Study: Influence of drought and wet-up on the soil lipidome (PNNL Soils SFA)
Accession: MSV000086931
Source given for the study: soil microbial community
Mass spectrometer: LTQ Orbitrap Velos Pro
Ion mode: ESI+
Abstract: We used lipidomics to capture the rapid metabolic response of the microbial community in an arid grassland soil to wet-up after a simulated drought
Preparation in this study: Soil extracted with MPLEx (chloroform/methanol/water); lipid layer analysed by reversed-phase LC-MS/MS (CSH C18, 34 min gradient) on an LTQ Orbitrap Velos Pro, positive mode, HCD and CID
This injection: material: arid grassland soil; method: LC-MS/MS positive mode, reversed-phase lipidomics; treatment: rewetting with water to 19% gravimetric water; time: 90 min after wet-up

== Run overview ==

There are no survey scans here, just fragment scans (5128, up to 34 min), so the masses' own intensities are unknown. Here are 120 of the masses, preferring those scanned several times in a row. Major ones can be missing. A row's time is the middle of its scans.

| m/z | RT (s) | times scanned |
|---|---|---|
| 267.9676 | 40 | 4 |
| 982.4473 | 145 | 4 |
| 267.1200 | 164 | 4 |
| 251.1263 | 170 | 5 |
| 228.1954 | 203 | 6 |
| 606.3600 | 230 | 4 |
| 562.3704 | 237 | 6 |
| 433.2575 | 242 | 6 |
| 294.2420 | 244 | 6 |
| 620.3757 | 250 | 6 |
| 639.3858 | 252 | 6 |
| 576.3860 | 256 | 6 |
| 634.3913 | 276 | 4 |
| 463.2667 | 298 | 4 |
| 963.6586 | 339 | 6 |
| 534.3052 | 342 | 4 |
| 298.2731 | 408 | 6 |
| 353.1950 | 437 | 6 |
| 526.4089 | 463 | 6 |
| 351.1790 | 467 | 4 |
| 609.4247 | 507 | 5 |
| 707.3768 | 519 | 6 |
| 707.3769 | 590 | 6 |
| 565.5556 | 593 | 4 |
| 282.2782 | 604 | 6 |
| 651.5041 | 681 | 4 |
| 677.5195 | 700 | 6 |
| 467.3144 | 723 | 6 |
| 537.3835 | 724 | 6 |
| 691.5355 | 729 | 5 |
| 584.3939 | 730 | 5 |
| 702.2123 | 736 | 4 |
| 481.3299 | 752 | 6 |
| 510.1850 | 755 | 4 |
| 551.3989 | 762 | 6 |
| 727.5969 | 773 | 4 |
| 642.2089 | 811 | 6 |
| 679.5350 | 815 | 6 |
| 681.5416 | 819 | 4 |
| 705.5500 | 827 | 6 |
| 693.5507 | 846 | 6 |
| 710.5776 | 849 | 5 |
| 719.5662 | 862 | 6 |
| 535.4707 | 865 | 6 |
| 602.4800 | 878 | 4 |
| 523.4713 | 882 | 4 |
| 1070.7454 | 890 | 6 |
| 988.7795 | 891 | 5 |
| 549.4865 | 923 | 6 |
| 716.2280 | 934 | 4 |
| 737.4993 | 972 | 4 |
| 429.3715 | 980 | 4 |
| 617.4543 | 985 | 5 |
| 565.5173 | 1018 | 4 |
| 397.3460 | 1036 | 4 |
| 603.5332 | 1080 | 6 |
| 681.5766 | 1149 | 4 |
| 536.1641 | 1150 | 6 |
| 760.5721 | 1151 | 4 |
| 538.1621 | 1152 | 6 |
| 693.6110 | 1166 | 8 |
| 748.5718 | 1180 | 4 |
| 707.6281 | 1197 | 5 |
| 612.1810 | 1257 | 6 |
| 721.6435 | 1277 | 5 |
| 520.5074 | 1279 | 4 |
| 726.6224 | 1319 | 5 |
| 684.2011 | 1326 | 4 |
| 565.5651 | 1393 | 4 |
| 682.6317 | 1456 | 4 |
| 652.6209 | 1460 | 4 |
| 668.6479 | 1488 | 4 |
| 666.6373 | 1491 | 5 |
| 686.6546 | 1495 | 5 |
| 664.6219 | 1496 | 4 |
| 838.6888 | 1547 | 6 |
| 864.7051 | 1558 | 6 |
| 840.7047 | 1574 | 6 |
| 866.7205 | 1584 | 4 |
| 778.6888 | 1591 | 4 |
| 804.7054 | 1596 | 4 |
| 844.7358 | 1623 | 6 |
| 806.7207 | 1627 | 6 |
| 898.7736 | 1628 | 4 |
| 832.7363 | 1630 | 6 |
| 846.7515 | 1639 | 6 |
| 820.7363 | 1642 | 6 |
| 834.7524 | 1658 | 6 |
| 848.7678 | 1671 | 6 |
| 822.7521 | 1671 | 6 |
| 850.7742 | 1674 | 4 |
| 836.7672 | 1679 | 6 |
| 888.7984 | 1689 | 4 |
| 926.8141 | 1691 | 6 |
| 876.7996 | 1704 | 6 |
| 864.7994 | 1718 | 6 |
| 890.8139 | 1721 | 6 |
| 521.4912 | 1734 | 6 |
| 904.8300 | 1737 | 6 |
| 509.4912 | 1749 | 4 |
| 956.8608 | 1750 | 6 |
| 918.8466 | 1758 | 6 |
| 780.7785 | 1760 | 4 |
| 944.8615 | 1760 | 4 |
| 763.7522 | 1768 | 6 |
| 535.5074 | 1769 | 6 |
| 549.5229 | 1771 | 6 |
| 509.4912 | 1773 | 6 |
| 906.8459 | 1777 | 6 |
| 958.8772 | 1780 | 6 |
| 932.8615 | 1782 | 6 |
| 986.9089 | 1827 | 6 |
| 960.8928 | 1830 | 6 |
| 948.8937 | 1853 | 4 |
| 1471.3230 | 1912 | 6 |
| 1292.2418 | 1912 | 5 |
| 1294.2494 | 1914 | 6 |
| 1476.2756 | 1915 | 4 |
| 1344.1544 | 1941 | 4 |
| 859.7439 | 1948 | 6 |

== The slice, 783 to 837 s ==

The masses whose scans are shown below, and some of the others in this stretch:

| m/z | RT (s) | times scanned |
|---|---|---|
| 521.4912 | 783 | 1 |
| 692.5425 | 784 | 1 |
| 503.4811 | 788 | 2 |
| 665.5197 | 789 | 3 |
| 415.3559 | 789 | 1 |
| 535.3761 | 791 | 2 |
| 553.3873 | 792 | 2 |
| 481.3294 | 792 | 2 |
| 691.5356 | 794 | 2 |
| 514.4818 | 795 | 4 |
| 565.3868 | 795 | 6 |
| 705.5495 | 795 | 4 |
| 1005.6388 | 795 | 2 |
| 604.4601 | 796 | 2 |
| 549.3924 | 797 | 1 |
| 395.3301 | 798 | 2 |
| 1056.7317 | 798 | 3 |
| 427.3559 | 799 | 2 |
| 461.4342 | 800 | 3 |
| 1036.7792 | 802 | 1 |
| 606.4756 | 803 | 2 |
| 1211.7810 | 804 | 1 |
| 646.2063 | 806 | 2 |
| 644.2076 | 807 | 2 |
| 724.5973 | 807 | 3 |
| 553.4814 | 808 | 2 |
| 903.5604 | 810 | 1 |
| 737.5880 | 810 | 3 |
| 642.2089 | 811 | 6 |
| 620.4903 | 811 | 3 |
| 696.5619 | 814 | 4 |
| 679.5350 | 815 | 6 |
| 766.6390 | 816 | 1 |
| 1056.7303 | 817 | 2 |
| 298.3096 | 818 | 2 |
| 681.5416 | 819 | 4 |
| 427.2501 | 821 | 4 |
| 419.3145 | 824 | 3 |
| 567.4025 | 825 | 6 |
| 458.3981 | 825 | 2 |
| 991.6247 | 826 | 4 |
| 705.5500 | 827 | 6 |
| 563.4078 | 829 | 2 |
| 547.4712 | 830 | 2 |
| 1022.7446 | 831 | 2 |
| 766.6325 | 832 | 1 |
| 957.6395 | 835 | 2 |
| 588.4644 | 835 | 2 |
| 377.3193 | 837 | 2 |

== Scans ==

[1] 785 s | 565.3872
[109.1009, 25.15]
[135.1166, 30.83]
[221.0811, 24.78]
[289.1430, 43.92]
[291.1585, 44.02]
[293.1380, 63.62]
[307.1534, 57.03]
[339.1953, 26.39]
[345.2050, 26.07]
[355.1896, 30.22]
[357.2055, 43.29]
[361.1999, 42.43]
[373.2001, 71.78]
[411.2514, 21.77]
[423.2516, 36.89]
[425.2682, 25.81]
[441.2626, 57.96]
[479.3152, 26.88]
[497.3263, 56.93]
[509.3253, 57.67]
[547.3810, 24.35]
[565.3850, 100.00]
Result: Likely formula C36H52O5 ([M+H]+, ion C36H53O5+). Estimated probability 0.77. Likely class: Prenol lipids.
Chance of each structure for C36H52O5 [M+H]+:
CCC(C)C(=O)C12C(=O)C3=C(OC(C)(C)C4OC34)C(CC=C(C)C)(CC(CC=C(C)C)C1(C)CCC=C(C)C)C2=O (in silico) (10%)
CCC(C)C(=O)C12C(=O)C3(CC=C(C)CCC=C(C)C)CC(C(C4OC4(C)C)C(CC=C(C)C)(C3=O)C1=O)C2(C)C (4%)
other (86%)
Annotated peaks:
565.3850 = C36H53O5+ (precursor)
509.3253 = C32H45O5+ loss of C4H8
497.3263 = C31H45O5+ loss of C5H8
479.3152 = C31H43O4+ loss of C5H10O
441.2626 = C27H37O5+
425.2682 = C27H37O4+
423.2516 = C27H35O4+
411.2514 = C26H35O4+
373.2001 = C22H29O5+
361.1999 = C21H29O5+
357.2055 = C22H29O4+
355.1896 = C22H27O4+
345.2050 = C21H29O4+
339.1953 = C22H27O3+
307.1534 = C17H23O5+
293.1380 = C16H21O5+
291.1585 = C17H23O4+
289.1430 = C17H21O4+
221.0811 = C12H13O4+
135.1166 = C10H15+
109.1009 = C8H13+

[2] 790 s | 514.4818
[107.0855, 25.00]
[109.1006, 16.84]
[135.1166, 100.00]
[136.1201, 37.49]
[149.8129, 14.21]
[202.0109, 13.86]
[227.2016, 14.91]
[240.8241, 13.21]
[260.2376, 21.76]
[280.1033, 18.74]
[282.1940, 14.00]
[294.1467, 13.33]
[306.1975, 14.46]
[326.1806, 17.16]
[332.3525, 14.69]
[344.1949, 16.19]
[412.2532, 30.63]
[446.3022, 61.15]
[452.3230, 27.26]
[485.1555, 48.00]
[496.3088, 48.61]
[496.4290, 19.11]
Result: Ion formula probably C31H64NO4+.

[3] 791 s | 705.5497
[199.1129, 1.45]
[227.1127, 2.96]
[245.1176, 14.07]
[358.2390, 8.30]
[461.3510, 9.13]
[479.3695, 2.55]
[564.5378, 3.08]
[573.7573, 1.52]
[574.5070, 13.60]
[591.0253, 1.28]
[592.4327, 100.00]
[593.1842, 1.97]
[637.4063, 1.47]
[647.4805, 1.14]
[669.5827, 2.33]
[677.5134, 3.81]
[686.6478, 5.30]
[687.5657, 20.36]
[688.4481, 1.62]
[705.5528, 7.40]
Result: Tentative formulas, best first: C38H78N2O7P+, score 0.10.

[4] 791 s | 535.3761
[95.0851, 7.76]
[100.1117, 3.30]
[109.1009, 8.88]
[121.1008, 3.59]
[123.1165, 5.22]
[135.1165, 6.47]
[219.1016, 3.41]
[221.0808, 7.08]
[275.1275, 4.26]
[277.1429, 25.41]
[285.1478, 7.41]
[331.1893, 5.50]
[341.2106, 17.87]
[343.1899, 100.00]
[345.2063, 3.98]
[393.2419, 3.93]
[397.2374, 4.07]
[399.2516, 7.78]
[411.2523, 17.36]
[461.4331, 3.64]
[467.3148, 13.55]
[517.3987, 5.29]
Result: Ion formula probably C35H51O4+. Estimated probability 0.76. Likely class: Prenol lipids.
Annotated peaks:
467.3148 = C30H43O4+ loss of C5H8
411.2523 = C26H35O4+
399.2516 = C25H35O4+
397.2374 = C25H33O4+
343.1899 = C21H27O4+
341.2106 = C22H29O3+
331.1893 = C20H27O4+
285.1478 = C18H21O3+
277.1429 = C16H21O4+
275.1275 = C16H19O4+
221.0808 = C12H13O4+
135.1165 = C10H15+
123.1165 = C9H15+
109.1009 = C8H13+
95.0851 = C7H11+

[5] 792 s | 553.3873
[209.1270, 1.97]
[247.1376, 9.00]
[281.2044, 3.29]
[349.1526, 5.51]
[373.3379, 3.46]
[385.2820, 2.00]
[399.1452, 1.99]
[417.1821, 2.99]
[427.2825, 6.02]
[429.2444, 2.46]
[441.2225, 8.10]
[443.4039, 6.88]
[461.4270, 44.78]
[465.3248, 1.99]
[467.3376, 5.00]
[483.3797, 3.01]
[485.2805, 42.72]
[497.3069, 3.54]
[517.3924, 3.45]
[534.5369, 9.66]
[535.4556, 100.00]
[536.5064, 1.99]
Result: Ion formula C35H53O5+; adduct and structure open. A better scan would help confirm this. Some main peaks are unassigned, so the spectrum may be mixed.

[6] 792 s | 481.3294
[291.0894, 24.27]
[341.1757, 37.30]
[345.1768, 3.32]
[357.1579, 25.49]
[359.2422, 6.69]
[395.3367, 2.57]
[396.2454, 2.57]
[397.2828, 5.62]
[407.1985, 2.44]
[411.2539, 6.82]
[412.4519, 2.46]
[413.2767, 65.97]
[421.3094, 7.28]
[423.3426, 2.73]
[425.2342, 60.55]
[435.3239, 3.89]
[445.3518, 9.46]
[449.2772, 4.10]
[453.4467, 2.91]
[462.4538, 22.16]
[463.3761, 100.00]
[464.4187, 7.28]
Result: Ion formula probably C31H45O4+. A better scan would help confirm this. Some main peaks are unassigned, so the spectrum may be mixed.

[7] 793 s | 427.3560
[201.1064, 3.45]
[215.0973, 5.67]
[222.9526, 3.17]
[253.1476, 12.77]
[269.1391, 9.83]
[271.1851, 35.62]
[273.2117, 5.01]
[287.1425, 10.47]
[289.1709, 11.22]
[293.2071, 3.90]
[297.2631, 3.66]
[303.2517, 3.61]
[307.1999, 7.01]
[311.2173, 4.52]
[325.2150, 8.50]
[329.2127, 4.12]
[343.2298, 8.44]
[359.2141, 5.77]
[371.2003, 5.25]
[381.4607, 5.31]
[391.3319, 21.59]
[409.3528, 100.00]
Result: Ion formula C29H47O2+; adduct and structure open. A better scan would help confirm this. Some main peaks are unassigned, so the spectrum may be mixed.

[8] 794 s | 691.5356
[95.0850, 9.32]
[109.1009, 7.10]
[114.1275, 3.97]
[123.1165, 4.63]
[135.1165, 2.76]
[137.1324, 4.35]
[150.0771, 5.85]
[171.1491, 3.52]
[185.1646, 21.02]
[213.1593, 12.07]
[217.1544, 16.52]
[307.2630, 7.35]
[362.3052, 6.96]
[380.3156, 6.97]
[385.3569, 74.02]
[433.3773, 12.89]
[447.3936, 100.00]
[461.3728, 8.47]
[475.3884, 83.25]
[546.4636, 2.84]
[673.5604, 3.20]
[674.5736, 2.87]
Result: Small ions: 109.1009 C8H13+, 95.0850 C7H11+. Tentative formulas, best first: C37H76N2O7P+, score 0.26; C39H71N4O6+, score 0.10.

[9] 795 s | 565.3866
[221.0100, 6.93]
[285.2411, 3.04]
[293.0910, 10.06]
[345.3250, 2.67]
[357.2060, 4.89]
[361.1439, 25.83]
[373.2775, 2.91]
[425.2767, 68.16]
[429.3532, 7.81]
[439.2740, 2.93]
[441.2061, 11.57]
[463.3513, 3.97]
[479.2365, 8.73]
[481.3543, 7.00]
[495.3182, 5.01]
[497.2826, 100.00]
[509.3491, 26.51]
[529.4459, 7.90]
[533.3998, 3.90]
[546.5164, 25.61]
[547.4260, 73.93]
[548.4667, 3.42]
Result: Ion formula probably C36H53O5+. A better scan would help confirm this. Some main peaks are unassigned, so the spectrum may be mixed.

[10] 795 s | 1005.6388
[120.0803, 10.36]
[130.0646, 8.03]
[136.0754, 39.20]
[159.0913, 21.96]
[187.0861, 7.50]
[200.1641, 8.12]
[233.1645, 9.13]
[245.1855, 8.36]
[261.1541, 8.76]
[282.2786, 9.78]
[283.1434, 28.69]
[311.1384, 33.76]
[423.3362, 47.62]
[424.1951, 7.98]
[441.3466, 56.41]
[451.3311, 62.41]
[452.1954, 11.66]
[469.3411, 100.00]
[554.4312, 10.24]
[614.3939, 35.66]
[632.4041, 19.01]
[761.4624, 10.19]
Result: Small ions: 159.0913 C10H11N2+, 136.0754 C8H10NO+, 130.0646 C9H8N+, 120.0803 C8H10N+.

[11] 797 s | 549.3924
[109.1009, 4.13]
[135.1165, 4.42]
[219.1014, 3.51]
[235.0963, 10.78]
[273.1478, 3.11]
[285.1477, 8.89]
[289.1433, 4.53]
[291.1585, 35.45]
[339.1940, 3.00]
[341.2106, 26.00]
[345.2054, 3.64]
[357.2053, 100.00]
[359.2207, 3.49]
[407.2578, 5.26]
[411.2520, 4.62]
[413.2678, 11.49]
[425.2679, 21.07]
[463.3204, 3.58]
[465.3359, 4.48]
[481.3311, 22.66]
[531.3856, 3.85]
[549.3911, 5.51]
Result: Ion formula probably C36H53O4+. Estimated probability 0.79. Likely class: Prenol lipids.
Annotated peaks:
549.3911 = C36H53O4+ (precursor)
481.3311 = C31H45O4+ loss of C5H8
465.3359 = C31H45O3+ loss of C5H8O
425.2679 = C27H37O4+
413.2678 = C26H37O4+
411.2520 = C26H35O4+
407.2578 = C27H35O3+
357.2053 = C22H29O4+
341.2106 = C22H29O3+
291.1585 = C17H23O4+
289.1433 = C17H21O4+
285.1477 = C18H21O3+
235.0963 = C13H15O4+
135.1165 = C10H15+
109.1009 = C8H13+

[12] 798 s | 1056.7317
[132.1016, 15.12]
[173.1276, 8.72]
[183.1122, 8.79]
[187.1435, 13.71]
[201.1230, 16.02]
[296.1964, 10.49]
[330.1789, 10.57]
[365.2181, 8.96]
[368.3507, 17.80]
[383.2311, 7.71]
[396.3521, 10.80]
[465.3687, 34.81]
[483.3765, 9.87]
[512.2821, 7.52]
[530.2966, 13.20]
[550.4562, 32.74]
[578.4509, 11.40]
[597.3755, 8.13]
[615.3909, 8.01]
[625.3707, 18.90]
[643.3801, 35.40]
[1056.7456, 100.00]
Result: Small ions: 132.1016 C6H14NO2+.

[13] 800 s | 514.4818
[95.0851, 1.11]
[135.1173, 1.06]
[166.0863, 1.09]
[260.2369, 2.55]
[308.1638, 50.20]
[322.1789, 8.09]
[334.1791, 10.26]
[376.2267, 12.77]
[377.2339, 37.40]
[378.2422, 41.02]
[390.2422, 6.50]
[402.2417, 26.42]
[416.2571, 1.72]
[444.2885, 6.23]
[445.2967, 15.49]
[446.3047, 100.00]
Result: Ion formula probably C31H64NO4+. A better scan would help confirm this. Some main peaks are unassigned, so the spectrum may be mixed.

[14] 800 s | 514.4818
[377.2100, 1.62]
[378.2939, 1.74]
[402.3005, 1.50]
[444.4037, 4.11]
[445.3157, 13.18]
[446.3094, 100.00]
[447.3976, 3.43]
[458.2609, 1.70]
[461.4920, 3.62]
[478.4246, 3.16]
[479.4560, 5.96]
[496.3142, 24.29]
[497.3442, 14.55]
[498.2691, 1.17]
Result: Ion formula probably C31H64NO4+. A better scan would help confirm this. Some main peaks are unassigned, so the spectrum may be mixed.

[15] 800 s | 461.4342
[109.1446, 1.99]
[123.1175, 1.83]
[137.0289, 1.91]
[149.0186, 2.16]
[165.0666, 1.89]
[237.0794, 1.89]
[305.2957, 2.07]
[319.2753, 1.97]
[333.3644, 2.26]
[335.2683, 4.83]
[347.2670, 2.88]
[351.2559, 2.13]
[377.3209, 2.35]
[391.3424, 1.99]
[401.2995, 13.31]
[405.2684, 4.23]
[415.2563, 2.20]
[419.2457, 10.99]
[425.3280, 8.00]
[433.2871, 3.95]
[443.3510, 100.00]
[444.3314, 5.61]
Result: Ion formula probably C31H57O2+. A better scan would help confirm this. Some main peaks are unassigned, so the spectrum may be mixed.

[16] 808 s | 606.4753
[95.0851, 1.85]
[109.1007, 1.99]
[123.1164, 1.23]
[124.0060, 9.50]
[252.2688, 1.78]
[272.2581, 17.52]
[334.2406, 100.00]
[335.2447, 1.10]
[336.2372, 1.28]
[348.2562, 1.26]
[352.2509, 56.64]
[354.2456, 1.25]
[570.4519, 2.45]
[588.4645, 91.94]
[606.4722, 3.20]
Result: Ion formula probably C33H68NO6S+. Estimated probability 0.63.
Annotated peaks:
606.4722 = C33H68NO6S+ (precursor)
588.4645 = C33H66NO5S+ loss of H2O
352.2509 = C17H38NO4S+
334.2406 = C17H36NO3S+
272.2581 = C16H34NO2+
124.0060 = C2H6NO3S+

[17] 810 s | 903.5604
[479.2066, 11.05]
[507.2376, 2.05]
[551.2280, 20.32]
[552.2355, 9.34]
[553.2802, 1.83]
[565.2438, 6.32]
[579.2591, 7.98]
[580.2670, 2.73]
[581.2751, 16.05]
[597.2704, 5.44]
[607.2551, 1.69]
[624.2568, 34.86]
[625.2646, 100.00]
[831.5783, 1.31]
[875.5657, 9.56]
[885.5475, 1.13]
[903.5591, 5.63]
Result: Ion formula probably C55H75N4O7+. Estimated probability 0.53.
Annotated peaks:
903.5591 = C55H75N4O7+ (precursor)
875.5657 = C54H75N4O6+ loss of CO
625.2646 = C35H37N4O7+
624.2568 = C35H36N4O7+•
597.2704 = C34H37N4O6+
581.2751 = C34H37N4O5+
579.2591 = C34H35N4O5+
565.2438 = C33H33N4O5+
552.2355 = C34H34NO6+
551.2280 = C32H31N4O5+

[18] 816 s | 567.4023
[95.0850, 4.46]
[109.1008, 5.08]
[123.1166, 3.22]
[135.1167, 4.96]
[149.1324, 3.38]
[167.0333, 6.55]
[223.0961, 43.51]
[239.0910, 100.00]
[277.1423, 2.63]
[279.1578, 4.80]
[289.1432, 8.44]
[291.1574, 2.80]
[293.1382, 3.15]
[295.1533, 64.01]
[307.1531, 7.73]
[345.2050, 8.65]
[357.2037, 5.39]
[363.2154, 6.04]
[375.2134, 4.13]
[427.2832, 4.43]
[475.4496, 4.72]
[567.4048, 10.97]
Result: Tentatively Furoadhyperforin B, CCC(C)C(=O)C12C(=O)C3=C(OC(C(C)(C)O)C3)C(CC=C(C)C)(CC(CC=C(C)C)C1(C)CCC=C(C)C)C2=O or a related isomer (C36H54O5, [M+H]+). Estimated probability 0.52. Likely class: Prenol lipids.
Annotated peaks:
567.4048 = C36H55O5+ (precursor)
427.2832 = C27H39O4+
363.2154 = C21H31O5+
357.2037 = C22H29O4+
345.2050 = C21H29O4+
307.1531 = C17H23O5+
295.1533 = C16H23O5+
289.1432 = C17H21O4+
279.1578 = C16H23O4+
239.0910 = C12H15O5+
223.0961 = C12H15O4+
167.0333 = C8H7O4+
135.1167 = C10H15+
109.1008 = C8H13+
95.0850 = C7H11+

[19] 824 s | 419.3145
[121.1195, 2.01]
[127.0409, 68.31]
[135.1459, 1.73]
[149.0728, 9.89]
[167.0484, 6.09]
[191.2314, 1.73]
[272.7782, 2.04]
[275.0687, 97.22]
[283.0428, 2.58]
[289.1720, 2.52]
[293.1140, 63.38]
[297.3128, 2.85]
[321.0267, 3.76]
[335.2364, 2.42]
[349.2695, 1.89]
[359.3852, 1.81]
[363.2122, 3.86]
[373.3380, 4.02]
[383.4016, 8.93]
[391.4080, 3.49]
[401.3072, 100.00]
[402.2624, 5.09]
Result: Ion formula probably C26H43O4+. Some main peaks are unassigned, so the spectrum may be mixed.

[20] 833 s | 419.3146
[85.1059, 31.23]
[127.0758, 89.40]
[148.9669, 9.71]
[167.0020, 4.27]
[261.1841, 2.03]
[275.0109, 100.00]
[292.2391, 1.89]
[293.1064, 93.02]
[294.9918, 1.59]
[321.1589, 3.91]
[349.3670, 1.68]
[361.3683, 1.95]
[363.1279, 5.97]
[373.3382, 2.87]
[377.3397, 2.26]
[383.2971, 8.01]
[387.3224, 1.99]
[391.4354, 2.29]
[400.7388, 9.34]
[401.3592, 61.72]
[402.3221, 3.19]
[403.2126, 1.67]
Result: Ion formula probably C26H43O4+. Some main peaks are unassigned, so the spectrum may be mixed.

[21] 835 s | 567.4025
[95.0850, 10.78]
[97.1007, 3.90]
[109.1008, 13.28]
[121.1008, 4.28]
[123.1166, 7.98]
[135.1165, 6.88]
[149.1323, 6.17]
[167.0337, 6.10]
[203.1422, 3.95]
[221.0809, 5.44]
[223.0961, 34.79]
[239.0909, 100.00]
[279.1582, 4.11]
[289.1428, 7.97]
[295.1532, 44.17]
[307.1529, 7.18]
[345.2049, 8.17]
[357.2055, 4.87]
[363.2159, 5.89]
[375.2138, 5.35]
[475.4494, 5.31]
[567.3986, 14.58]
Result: Tentatively Furoadhyperforin B, CCC(C)C(=O)C12C(=O)C3=C(OC(C(C)(C)O)C3)C(CC=C(C)C)(CC(CC=C(C)C)C1(C)CCC=C(C)C)C2=O or a related isomer (C36H54O5, [M+H]+). Estimated probability 0.52. Likely class: Prenol lipids.
Annotated peaks:
567.3986 = C36H55O5+ (precursor)
375.2138 = C22H31O5+
363.2159 = C21H31O5+
357.2055 = C22H29O4+
345.2049 = C21H29O4+
307.1529 = C17H23O5+
295.1532 = C16H23O5+
289.1428 = C17H21O4+
279.1582 = C16H23O4+
239.0909 = C12H15O5+
223.0961 = C12H15O4+
221.0809 = C12H13O4+
167.0337 = C8H7O4+
149.1323 = C11H17+
135.1165 = C10H15+
123.1166 = C9H15+
121.1008 = C9H13+
109.1008 = C8H13+
95.0850 = C7H11+

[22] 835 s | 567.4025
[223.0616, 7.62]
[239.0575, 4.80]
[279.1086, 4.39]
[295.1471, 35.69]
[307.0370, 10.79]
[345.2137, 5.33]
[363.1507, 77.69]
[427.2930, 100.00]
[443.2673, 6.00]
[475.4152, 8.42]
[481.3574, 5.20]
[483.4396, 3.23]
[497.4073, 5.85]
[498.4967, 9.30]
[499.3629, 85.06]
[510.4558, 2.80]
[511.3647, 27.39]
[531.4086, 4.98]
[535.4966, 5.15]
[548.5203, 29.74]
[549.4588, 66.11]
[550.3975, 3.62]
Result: Ion formula C36H55O5+; adduct and structure open. A better scan would help confirm this. Some main peaks are unassigned, so the spectrum may be mixed.

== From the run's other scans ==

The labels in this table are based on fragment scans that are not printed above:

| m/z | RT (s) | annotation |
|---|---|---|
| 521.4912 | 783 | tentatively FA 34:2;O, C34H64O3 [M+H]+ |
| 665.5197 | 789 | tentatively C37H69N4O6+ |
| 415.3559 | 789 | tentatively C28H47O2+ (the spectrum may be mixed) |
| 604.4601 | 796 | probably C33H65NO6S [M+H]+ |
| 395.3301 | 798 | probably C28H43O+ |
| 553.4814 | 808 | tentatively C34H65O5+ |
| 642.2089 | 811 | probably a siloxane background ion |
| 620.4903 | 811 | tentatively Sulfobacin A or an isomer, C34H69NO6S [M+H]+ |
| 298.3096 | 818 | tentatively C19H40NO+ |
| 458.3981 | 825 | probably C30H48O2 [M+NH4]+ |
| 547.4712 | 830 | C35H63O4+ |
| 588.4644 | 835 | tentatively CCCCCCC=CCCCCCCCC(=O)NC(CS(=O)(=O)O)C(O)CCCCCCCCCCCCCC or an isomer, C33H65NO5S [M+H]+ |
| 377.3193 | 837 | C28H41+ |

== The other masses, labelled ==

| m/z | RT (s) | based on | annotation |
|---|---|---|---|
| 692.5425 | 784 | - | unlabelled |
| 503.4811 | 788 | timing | probably [M+H-H2O]+ of the molecule that gives 521.4912 (tentatively FA 34:2;O) |
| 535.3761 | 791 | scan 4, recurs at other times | tentatively C35H51O4+ (perhaps background, or a peak's tail) |
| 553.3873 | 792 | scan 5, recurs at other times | probably C35H53O5+ (the spectrum may be mixed) (perhaps background, or a peak's tail) |
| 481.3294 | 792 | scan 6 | tentatively C31H45O4+ (the spectrum may be mixed) |
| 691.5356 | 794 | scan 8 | unlabelled |
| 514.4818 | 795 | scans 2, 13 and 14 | tentatively C31H64NO4+ |
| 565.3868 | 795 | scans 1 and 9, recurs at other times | probably C36H52O5 [M+H]+ (perhaps background, or a peak's tail) |
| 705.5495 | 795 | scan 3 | unlabelled |
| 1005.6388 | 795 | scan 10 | unlabelled |
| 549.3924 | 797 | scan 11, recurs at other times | tentatively C36H53O4+ (perhaps background, or a peak's tail) |
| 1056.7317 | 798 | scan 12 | unlabelled |
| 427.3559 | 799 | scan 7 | probably C29H47O2+ (the spectrum may be mixed) |
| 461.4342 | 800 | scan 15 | tentatively C31H57O2+ (the spectrum may be mixed) |
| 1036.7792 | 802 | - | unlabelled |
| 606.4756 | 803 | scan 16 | tentatively C33H68NO6S+ |
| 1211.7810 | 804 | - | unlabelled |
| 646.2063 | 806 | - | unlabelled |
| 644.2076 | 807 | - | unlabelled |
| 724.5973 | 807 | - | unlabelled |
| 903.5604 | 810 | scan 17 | tentatively C55H75N4O7+ |
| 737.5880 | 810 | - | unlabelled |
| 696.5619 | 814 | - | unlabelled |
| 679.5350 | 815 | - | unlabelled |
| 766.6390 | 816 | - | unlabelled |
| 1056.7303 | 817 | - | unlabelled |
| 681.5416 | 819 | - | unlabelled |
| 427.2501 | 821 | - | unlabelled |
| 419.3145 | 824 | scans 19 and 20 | tentatively C26H43O4+ (the spectrum may be mixed) |
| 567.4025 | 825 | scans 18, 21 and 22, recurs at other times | tentatively Furoadhyperforin B or an isomer, C36H54O5 [M+H]+ (perhaps background, or a peak's tail) |
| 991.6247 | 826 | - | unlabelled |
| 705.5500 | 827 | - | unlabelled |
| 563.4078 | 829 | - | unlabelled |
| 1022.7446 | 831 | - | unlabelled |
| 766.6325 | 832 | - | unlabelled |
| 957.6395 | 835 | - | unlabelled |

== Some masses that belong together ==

- At 783 s, 2 masses probably come from one molecule, tentatively FA 34:2;O (C34H64O3): 521.4912 [M+H]+ and 503.4811 [M+H-H2O]+.